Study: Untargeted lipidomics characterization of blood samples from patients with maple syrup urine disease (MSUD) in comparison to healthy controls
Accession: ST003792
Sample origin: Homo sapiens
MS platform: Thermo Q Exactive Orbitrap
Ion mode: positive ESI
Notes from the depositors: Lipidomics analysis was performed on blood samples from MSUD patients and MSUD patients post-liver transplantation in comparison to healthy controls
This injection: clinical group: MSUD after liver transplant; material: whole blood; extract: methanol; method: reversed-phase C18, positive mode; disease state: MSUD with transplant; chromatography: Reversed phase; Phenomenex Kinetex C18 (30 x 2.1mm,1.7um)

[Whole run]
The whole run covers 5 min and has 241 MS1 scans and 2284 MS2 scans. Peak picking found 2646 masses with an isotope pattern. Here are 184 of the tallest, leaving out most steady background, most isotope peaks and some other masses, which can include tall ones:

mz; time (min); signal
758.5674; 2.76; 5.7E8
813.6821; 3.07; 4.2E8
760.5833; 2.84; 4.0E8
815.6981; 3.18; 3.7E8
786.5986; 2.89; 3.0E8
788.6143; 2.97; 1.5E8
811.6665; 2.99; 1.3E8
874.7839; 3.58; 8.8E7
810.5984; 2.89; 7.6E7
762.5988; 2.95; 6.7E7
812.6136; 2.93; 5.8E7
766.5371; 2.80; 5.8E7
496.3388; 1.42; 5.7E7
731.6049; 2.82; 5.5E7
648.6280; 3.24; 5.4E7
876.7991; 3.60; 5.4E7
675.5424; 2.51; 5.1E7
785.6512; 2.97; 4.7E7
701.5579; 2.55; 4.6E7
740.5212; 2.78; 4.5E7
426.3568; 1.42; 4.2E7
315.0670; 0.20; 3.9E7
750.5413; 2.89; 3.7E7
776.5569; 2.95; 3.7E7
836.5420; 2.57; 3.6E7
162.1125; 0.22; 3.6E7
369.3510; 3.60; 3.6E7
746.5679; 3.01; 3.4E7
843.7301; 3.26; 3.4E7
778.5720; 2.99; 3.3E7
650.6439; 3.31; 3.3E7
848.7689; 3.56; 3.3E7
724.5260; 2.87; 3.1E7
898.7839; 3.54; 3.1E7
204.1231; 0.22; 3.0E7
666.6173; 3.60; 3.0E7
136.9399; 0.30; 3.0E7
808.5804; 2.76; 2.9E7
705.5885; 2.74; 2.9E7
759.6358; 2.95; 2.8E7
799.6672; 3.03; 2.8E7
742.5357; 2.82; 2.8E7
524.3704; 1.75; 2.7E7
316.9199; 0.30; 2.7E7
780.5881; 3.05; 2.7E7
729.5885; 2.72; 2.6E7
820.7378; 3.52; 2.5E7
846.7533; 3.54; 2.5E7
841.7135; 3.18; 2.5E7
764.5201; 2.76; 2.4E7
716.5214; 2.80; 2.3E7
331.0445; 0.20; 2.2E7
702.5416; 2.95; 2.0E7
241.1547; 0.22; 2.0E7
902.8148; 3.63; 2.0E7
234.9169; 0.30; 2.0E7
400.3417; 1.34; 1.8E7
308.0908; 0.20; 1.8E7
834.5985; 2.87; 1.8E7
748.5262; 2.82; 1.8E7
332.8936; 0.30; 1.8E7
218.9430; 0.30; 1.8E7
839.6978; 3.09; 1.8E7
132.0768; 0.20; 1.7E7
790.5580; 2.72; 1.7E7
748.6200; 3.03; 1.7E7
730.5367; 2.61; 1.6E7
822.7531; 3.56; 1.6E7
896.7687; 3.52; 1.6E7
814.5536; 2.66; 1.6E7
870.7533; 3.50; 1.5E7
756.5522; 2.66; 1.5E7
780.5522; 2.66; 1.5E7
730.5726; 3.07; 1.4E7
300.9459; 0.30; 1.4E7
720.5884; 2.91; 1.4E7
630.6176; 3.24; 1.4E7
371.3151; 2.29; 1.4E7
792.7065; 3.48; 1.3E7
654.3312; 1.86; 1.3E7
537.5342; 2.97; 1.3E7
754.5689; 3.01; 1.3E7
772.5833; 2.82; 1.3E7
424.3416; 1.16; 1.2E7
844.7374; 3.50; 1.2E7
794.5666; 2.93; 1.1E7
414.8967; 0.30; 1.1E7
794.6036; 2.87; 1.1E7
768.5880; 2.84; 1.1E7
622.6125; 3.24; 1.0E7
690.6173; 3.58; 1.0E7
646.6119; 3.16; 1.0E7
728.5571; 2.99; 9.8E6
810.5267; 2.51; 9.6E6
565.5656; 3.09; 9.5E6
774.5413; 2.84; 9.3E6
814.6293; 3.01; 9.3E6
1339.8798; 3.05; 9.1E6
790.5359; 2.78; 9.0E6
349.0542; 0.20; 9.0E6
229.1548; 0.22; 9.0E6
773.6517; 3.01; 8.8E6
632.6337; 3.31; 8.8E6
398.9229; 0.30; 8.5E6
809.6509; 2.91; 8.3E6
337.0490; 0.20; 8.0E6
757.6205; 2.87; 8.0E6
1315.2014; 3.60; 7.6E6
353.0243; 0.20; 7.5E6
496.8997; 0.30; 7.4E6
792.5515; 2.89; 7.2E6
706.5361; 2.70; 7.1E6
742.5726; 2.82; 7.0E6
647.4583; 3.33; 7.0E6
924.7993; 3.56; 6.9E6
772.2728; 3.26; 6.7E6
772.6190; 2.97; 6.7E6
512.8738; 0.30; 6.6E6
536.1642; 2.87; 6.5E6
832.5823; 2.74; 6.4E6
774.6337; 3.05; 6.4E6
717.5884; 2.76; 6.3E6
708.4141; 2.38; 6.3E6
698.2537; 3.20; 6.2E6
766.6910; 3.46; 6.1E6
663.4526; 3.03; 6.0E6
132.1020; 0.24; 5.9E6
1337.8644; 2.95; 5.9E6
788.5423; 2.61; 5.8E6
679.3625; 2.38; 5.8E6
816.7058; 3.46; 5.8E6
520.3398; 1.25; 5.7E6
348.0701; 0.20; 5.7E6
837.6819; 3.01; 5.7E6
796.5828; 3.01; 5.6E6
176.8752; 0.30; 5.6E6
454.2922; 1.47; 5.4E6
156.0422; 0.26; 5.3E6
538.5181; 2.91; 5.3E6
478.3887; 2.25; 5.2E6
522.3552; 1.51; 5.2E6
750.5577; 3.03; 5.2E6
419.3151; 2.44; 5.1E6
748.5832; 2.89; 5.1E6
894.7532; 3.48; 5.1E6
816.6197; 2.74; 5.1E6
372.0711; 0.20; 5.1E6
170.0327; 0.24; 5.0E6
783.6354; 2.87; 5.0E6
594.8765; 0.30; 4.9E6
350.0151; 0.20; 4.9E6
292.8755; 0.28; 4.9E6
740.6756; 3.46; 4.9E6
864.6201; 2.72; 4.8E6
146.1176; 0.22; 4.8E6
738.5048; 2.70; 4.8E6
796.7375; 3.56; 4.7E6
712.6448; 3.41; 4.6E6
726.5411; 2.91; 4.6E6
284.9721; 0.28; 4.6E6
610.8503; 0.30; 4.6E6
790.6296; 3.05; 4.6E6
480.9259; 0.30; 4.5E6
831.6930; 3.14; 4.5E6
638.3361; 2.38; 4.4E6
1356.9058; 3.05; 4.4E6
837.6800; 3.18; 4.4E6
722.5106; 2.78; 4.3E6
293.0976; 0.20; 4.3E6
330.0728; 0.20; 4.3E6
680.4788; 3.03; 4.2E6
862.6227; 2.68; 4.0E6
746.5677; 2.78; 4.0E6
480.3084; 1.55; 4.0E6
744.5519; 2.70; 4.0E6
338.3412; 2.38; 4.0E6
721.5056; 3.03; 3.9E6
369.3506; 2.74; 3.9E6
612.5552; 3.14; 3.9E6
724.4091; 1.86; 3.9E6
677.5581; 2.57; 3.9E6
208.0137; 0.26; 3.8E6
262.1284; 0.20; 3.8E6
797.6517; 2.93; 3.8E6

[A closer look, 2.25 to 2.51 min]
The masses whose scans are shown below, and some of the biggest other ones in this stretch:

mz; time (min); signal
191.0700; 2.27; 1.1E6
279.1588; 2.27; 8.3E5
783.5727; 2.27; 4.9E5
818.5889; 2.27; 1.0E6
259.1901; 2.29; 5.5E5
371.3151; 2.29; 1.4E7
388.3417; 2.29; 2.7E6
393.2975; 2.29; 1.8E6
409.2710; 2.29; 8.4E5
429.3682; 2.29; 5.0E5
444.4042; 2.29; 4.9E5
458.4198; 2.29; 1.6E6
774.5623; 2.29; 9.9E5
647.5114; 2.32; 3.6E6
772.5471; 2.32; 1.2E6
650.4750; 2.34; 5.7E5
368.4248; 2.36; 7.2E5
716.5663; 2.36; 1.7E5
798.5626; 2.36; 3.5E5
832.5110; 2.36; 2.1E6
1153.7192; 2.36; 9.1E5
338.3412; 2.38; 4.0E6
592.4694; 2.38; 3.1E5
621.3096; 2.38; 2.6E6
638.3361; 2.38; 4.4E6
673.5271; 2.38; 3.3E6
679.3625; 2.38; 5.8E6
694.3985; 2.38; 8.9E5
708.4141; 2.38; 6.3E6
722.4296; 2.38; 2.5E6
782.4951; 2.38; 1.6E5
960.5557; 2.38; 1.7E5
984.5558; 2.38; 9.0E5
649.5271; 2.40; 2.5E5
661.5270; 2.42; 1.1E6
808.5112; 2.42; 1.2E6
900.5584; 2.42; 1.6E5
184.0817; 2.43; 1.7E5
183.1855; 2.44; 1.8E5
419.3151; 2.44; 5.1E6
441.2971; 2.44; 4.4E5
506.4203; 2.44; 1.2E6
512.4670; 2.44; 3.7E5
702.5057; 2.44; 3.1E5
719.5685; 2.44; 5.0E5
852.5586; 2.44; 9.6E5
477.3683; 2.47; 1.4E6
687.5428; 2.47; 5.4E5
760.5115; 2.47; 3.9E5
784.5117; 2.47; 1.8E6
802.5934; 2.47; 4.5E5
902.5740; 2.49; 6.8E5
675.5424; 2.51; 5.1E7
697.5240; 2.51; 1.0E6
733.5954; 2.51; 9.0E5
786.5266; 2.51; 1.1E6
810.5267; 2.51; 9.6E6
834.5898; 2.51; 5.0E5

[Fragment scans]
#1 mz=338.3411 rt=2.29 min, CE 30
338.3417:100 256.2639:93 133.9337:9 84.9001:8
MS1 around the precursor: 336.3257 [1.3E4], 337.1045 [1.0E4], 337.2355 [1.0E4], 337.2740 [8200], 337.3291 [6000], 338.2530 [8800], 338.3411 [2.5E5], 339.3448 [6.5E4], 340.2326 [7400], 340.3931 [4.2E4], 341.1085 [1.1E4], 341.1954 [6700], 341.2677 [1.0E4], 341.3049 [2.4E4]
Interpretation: Ion formula probably C22H44NO+. (p = 0.88).
Possible structures for C22H43NO [M+H]+ (probability):
- N-cyclohexylhexadecanamide, CCCCCCCCCCCCCCCC(=O)NC1CCCCC1: 27%
- not listed: 73%
Annotated peaks:
- 338.3417 precursor
- 256.2639 C16H34NO+ (C6H10 lost)

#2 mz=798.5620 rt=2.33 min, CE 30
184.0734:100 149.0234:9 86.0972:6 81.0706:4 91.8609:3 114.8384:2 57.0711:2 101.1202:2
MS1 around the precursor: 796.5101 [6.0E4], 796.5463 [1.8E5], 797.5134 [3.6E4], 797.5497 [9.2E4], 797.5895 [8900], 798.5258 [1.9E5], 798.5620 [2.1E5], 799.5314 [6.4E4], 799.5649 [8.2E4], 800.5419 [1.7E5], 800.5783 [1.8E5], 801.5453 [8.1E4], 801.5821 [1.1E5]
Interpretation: Probably PC 36:4;O, C44H80NO9P, as [M+H]+. (p = 0.80).
Annotated peaks:
- 184.0734 C5H15NO4P+
- 149.0234 C8H5O3+
- 86.0972 C5H12N+

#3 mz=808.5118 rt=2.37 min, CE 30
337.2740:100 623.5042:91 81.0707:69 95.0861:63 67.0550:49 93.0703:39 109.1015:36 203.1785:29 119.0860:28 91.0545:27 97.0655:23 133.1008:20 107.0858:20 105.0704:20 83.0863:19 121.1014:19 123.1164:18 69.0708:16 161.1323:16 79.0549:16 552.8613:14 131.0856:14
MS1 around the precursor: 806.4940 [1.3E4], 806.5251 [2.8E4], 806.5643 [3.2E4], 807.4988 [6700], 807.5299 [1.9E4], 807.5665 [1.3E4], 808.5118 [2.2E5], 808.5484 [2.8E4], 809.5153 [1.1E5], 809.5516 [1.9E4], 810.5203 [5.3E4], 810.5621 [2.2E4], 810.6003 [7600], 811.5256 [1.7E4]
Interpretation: [M+H]+ of PS 38:6, C44H74NO10P (rule-based lipid annotation). Only the total of carbons and double bonds is known.
Annotated peaks:
- 337.2740 C21H37O3+
- 161.1323 C12H17+
- 133.1008 C10H13+
- 131.0856 C10H11+
- 123.1164 C9H15+
- 121.1014 C9H13+
- 119.0860 C9H11+
- 109.1015 C8H13+
- 107.0858 C8H11+
- 105.0704 C8H9+
- 97.0655 C6H9O+
- 95.0861 C7H11+
- 93.0703 C7H9+
- 91.0545 C7H7+
- 83.0863 C6H11+
- 81.0707 C6H9+
- 79.0549 C6H7+
- 69.0708 C5H9+
- 67.0550 C5H7+

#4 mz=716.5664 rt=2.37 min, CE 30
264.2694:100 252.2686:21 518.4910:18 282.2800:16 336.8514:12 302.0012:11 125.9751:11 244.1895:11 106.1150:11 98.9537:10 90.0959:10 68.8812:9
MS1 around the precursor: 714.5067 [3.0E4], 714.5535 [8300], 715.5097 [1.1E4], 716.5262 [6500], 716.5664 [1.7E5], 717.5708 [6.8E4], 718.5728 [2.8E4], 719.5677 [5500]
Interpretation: Probably HexCer 34:1;O3, C40H77NO9, as [M+H]+. (p = 0.71).
Annotated peaks:
- 282.2800 C18H36NO+
- 264.2694 C18H34N+
- 252.2686 C17H34N+

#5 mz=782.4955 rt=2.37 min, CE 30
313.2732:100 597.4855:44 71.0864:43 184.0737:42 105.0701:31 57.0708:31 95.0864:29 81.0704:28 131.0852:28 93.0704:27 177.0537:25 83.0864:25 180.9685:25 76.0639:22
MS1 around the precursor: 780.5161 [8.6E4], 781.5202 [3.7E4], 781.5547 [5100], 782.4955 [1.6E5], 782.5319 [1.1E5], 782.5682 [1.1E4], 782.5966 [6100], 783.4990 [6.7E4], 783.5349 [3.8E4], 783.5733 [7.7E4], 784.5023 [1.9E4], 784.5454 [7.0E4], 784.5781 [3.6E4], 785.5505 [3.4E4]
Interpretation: phosphatidylserine; PS 36:5; C42H72NO10P; [M+H]+.
Annotated peaks:
- 131.0852 C10H11+
- 105.0701 C8H9+
- 95.0864 C7H11+
- 93.0704 C7H9+
- 83.0864 C6H11+
- 81.0704 C6H9+
- 71.0864 C5H11+
- 57.0708 C4H9+

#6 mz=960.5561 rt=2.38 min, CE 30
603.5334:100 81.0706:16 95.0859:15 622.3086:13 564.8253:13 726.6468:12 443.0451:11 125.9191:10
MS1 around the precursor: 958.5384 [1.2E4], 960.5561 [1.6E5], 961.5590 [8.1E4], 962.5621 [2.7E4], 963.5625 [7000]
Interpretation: Ion formula probably C45H88NO16P2+.

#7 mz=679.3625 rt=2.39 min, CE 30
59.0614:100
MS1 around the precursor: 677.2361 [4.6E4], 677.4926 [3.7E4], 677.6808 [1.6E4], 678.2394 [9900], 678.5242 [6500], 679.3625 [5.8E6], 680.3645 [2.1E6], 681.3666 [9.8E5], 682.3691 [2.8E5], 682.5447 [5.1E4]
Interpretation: Ion formula probably C35H57N2O7P2+. Another ion of the same compound would help confirm this. (p = 0.87).
Annotated peaks:
- 59.0614 C2H7N2+

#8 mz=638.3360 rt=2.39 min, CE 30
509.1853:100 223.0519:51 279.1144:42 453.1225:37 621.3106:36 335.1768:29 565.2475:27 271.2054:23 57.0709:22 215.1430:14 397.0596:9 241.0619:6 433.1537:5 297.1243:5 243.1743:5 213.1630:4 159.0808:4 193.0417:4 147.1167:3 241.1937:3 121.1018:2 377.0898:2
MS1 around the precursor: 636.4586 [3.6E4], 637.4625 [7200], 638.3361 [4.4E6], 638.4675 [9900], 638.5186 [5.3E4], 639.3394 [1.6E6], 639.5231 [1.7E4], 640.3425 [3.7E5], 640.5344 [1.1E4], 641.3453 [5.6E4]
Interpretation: Tentatively CC(C)(C)c1ccc(OP2OCC3(CO2)COP(=O)(Oc2ccc(C(C)(C)C)cc2C(C)(C)C)OC3)c(C(C)(C)C)c1 (C33H50O7P2, [M+NH4]+). (p = 0.54).
Possible structures for C33H50O7P2 [M+NH4]+ (probability):
- CC(C)(C)c1ccc(OP2OCC3(CO2)COP(=O)(Oc2ccc(C(C)(C)C)cc2C(C)(C)C)OC3)c(C(C)(C)C)c1: 54%
- not listed: 46%
Annotated peaks:
- 621.3106 C33H51O7P2+ (NH3 lost)
- 565.2475 C29H43O7P2+ (C4H11N lost)
- 509.1853 C25H35O7P2+
- 453.1225 C21H27O7P2+
- 433.1537 C19H31O7P2+
- 243.1743 C17H23O+
- 223.0519 C11H12O3P+
- 215.1430 C15H19O+
- 159.0808 C11H11O+
- 57.0709 C4H9+

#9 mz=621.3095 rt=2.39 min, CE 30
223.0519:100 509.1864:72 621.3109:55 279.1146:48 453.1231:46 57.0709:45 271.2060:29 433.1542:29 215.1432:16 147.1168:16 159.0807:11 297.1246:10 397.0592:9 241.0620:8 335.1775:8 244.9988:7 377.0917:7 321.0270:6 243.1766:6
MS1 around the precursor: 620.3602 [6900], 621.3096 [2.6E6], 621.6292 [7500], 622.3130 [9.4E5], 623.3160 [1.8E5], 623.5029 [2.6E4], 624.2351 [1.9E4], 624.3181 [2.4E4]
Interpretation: Elutes with scan 8, and together they fit one molecule, C33H50O7P2, as [M+NH4]+ there and [M+H]+ here. That would make the ion C33H51O7P2+.
Annotated peaks:
- 621.3109 precursor
- 509.1864 C25H35O7P2+
- 453.1231 C21H27O7P2+
- 433.1542 C19H31O7P2+
- 377.0917 C15H23O7P2+
- 271.2060 C19H27O+
- 244.9988 C5H11O7P2+
- 243.1766 C17H23O+
- 223.0519 C11H12O3P+
- 215.1432 C15H19O+
- 159.0807 C11H11O+
- 147.1168 C11H15+
- 57.0709 C4H9+

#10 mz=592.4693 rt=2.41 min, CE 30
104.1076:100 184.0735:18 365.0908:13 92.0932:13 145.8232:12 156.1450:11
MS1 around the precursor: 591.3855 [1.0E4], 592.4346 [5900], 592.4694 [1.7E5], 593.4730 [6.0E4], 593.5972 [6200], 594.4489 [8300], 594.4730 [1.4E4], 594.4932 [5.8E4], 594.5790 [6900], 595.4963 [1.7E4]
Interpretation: Probably LPC O-24:1, C32H66NO6P, as [M+H]+. (p = 0.80).
Annotated peaks:
- 184.0735 C5H15NO4P+
- 104.1076 C5H14NO+

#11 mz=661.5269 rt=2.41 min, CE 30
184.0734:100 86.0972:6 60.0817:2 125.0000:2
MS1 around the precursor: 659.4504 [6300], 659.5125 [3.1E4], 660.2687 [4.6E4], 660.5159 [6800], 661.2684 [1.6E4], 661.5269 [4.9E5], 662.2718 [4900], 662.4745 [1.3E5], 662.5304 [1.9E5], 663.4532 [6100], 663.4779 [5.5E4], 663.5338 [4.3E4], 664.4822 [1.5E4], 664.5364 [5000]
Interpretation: Fragments are those of a sphingomyelin. Mass fits SM 31:1;O2, C36H73N2O6P, as [M+H]+. Only the total of carbons and double bonds is known.
Annotated peaks:
- 184.0734 C5H15NO4P+
- 86.0972 C5H12N+

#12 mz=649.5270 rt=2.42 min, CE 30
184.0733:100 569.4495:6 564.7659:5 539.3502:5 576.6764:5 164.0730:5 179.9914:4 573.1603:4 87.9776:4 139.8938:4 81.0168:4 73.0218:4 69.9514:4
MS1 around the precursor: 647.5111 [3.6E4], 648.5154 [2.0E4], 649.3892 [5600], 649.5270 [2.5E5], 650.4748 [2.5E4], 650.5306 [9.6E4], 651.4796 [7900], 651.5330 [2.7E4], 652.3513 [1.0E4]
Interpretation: sphingomyelin; SM 30:0;O2; C35H73N2O6P; [M+H]+.
Annotated peaks:
- 569.4495 C32H62N2O4P+
- 184.0733 C5H15NO4P+

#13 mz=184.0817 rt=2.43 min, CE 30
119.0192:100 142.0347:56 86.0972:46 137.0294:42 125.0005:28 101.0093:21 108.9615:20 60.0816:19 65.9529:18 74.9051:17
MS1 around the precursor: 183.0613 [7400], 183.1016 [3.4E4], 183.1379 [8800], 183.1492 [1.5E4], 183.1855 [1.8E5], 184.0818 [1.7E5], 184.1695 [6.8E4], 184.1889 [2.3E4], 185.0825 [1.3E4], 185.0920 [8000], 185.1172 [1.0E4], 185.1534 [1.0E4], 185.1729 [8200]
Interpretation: Mass differences fit C3H6 to 142.0347. Formula: undetermined. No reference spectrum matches.

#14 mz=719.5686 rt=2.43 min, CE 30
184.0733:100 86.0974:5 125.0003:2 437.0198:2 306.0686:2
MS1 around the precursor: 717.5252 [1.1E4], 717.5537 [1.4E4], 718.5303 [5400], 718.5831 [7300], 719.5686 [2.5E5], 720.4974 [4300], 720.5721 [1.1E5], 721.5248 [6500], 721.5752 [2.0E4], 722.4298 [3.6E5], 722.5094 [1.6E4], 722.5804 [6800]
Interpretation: Ion C39H80N2O7P+, likely [M+H]+ of C39H79N2O7P; structure open. (p = 0.90).
Annotated peaks:
- 184.0733 C5H15NO4P+
- 86.0974 C5H12N+

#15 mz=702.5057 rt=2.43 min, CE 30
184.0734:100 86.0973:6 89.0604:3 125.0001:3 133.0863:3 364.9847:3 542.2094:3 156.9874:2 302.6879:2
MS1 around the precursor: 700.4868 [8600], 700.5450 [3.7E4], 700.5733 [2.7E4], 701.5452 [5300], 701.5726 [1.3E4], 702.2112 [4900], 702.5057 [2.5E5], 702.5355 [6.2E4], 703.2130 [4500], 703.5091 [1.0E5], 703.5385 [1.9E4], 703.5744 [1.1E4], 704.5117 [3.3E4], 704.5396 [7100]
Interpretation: Lipid: PC 30:2 (C38H72NO8P, [M+H]+). Sum composition; the individual chains are not resolved.
Annotated peaks:
- 184.0734 C5H15NO4P+
- 86.0973 C5H12N+

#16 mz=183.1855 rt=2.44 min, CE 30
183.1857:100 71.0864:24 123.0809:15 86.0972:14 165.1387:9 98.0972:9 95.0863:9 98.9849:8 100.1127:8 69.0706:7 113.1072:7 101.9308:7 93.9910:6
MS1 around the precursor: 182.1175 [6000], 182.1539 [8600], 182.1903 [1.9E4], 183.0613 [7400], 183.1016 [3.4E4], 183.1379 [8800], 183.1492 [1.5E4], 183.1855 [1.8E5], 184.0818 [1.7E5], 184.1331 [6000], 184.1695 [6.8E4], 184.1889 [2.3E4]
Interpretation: Ion formula C11H23N2+; adduct and structure open. (p = 0.95).
Possible structures for C11H22N2 [M+H]+ (probability):
- N,N'-dipentylmethanediimine, CCCCCN=C=NCCCCC: 10%
- not listed: 90%
Annotated peaks:
- 183.1857 precursor
- 113.1072 C6H13N2+ (C5H10 lost)
- 100.1127 C6H14N+ (C5H9N lost)
- 98.0972 C6H12N+ (C5H11N lost)
- 95.0863 C7H11+ (C4H12N2 lost)
- 86.0972 C5H12N+ (C6H11N lost)
- 71.0864 C5H11+
- 69.0706 C5H9+

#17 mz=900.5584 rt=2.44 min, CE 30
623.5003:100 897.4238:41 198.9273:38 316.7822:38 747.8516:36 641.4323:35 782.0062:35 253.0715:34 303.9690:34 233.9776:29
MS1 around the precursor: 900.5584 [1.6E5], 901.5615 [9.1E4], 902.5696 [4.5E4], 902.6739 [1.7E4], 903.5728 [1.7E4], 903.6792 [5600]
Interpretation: Ion formula probably C47H83NO13P+. (p = 0.60).
Annotated peaks:
- 253.0715 C12H13O6+
- 198.9273 C2O9P+

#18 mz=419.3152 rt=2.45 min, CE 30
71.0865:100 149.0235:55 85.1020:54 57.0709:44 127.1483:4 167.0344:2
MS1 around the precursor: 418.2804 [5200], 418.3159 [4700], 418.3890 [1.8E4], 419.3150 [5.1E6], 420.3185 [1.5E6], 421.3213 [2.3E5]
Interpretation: Level 4: C26H42O4 | [M+H]+.
Annotated peaks:
- 149.0235 C8H5O3+
- 85.1020 C6H13+
- 71.0865 C5H11+
- 57.0709 C4H9+

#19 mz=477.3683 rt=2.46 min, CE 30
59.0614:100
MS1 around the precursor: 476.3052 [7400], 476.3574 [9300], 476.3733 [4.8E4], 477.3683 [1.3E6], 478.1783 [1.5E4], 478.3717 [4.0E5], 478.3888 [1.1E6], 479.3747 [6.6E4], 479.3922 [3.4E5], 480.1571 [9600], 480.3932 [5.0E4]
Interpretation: Ranked ion formulas (unconfirmed): C28H49N2O4+, score 0.63. If right, neutral C28H48N2O4, [M+H]+. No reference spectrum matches.

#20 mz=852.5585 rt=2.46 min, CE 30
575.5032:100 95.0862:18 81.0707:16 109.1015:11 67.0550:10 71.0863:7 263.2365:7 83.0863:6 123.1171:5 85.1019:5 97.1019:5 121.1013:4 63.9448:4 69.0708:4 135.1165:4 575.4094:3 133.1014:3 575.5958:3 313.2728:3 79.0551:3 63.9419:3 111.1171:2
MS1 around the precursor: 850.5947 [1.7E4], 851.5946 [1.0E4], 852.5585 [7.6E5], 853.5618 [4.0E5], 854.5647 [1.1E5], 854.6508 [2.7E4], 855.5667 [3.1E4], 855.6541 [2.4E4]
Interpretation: Level 3: PI 34:2 | C43H79O13P | [M+NH4]+. Only the total of carbons and double bonds is known.
Annotated peaks:
- 575.5032 C37H67O4+
- 123.1171 C9H15+
- 121.1013 C9H13+
- 109.1015 C8H13+
- 97.1019 C7H13+
- 95.0862 C7H11+
- 85.1019 C6H13+
- 83.0863 C6H11+
- 81.0707 C6H9+
- 71.0863 C5H11+
- 69.0708 C5H9+
- 67.0550 C5H7+

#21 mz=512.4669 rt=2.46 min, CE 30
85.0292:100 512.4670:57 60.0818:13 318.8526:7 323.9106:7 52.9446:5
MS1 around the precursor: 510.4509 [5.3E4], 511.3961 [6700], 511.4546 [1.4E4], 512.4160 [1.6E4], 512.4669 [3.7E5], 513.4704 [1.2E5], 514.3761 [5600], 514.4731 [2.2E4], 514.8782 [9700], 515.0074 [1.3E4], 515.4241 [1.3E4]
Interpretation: Ion formula C31H62NO4+; adduct and structure open. (p = 0.92).
Annotated peaks:
- 512.4670 precursor
- 85.0292 C4H5O2+
- 60.0818 C3H10N+

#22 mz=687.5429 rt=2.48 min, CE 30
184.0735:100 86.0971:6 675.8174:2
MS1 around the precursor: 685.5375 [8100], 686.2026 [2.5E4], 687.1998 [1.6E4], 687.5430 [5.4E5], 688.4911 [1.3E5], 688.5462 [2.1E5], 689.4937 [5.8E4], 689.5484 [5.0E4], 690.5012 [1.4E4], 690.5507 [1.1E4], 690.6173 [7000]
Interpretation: Lipid: SM 33:2;O2 (C38H75N2O6P, [M+H]+).
Annotated peaks:
- 184.0735 C5H15NO4P+
- 86.0971 C5H12N+

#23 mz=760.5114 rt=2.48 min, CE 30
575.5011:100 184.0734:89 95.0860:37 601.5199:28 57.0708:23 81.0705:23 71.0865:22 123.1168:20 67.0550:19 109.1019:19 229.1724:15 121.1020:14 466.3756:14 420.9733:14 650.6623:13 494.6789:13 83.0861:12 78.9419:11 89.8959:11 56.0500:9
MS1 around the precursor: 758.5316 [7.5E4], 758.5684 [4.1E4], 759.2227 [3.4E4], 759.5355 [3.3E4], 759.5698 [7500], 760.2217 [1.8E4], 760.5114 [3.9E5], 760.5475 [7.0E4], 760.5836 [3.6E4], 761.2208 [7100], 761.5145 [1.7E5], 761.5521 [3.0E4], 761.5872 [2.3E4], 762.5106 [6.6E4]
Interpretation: Ion C40H75NO10P+, likely [M+H]+ of C40H74NO10P; structure open. (p = 1.00).
Annotated peaks:
- 601.5199 C39H69O4+
- 466.3756 C24H52NO7+
- 184.0734 C5H15NO4P+
- 123.1168 C9H15+
- 121.1020 C9H13+
- 109.1019 C8H13+
- 95.0860 C7H11+
- 83.0861 C6H11+
- 81.0705 C6H9+
- 71.0865 C5H11+
- 67.0550 C5H7+
- 57.0708 C4H9+
- 56.0500 C3H6N+

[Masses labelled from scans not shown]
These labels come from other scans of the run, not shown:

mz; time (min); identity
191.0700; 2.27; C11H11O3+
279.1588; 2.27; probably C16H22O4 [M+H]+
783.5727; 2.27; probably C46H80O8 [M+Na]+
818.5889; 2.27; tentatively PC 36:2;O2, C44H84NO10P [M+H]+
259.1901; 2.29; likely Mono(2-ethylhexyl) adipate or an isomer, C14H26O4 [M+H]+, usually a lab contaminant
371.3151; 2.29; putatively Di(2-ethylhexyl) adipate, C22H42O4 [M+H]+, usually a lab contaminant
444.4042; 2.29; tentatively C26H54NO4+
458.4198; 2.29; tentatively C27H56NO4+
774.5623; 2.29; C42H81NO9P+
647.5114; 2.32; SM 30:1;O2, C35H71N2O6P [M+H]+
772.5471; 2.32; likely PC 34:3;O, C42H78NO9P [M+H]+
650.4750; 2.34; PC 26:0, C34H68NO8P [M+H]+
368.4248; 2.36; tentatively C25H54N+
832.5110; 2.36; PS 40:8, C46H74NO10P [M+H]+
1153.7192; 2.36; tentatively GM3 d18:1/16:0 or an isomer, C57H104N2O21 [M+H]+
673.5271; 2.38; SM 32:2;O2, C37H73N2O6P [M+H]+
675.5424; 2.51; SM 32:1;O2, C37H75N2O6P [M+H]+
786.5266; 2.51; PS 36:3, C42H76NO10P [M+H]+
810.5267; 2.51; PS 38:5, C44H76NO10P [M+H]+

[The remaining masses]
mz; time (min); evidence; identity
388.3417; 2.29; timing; probably [M+NH4]+ of the molecule that gives 371.3151 (putatively Di(2-ethylhexyl) adipate), usually a lab contaminant
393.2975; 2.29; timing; probably [M+Na]+ of the molecule that gives 371.3151 (putatively Di(2-ethylhexyl) adipate), usually a lab contaminant
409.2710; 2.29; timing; probably [M+K]+ of the molecule that gives 371.3151 (putatively Di(2-ethylhexyl) adipate), usually a lab contaminant
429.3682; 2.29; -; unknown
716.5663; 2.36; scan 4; likely HexCer 34:1;O3, C40H77NO9 [M+H]+
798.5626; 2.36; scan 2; likely PC 36:4;O, C44H80NO9P [M+H]+
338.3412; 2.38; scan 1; tentatively C22H44NO+
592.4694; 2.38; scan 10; likely LPC O-24:1, C32H66NO6P [M+H]+
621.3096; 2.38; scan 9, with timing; probably [M+H]+ of the molecule that gives 638.3361 (C33H50O7P2), usually a lab contaminant
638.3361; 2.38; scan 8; tentatively CC(C)(C)c1ccc(OP2OCC3(CO2)COP(=O)(Oc2ccc(C(C)(C)C)cc2C(C)(C)C)OC3)c(C(C)(C)C)c1, C33H50O7P2 [M+NH4]+, usually a lab contaminant
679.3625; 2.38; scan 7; tentatively C35H57N2O7P2+
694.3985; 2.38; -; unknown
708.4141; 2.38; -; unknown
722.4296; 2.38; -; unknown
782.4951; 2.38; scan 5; PS 36:5, C42H72NO10P [M+H]+
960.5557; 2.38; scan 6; tentatively C45H88NO16P2+
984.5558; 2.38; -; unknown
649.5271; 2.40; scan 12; SM 30:0;O2, C35H73N2O6P [M+H]+
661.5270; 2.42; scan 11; SM 31:1;O2, C36H73N2O6P [M+H]+
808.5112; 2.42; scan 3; PS 38:6, C44H74NO10P [M+H]+
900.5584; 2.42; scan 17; tentatively C47H83NO13P+
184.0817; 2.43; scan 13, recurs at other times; unknown (perhaps background, or a peak's tail)
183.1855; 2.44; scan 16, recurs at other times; C11H23N2+ (perhaps background, or a peak's tail)
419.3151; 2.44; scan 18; probably C26H42O4 [M+H]+
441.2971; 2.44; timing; probably [M+Na]+ of the molecule that gives 419.3151 (C26H42O4)
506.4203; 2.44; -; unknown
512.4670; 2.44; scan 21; C31H62NO4+
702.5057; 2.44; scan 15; PC 30:2, C38H72NO8P [M+H]+
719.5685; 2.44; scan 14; probably C39H79N2O7P [M+H]+
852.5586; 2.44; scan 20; PI 34:2, C43H79O13P [M+NH4]+
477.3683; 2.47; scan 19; unknown
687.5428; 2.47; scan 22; SM 33:2;O2, C38H75N2O6P [M+H]+
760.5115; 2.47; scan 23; probably C40H74NO10P [M+H]+
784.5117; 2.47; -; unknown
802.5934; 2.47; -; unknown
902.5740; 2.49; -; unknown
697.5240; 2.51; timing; probably [M+Na]+ of the molecule that gives 675.5424 (SM 32:1;O2)
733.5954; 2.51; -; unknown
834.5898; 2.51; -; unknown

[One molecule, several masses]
- At 2.29 min, 4 masses probably come from one molecule, putatively Di(2-ethylhexyl) adipate (C22H42O4), usually a lab contaminant: 371.3151 [M+H]+, 393.2975 [M+Na]+, 388.3417 [M+NH4]+ and 409.2710 [M+K]+.
- At 2.38 min, 2 masses probably come from one molecule, tentatively CC(C)(C)c1ccc(OP2OCC3(CO2)COP(=O)(Oc2ccc(C(C)(C)C)cc2C(C)(C)C)OC3)c(C(C)(C)C)c1 (C33H50O7P2), usually a lab contaminant: 638.3361 [M+NH4]+ and 621.3096 [M+H]+.
- At 2.44 min, 2 masses probably come from one molecule, C26H42O4: 419.3151 [M+H]+ and 441.2971 [M+Na]+.
- At 2.51 min, 2 masses probably come from one molecule, SM 32:1;O2 (C37H75N2O6P): 675.5424 [M+H]+ and 697.5240 [M+Na]+.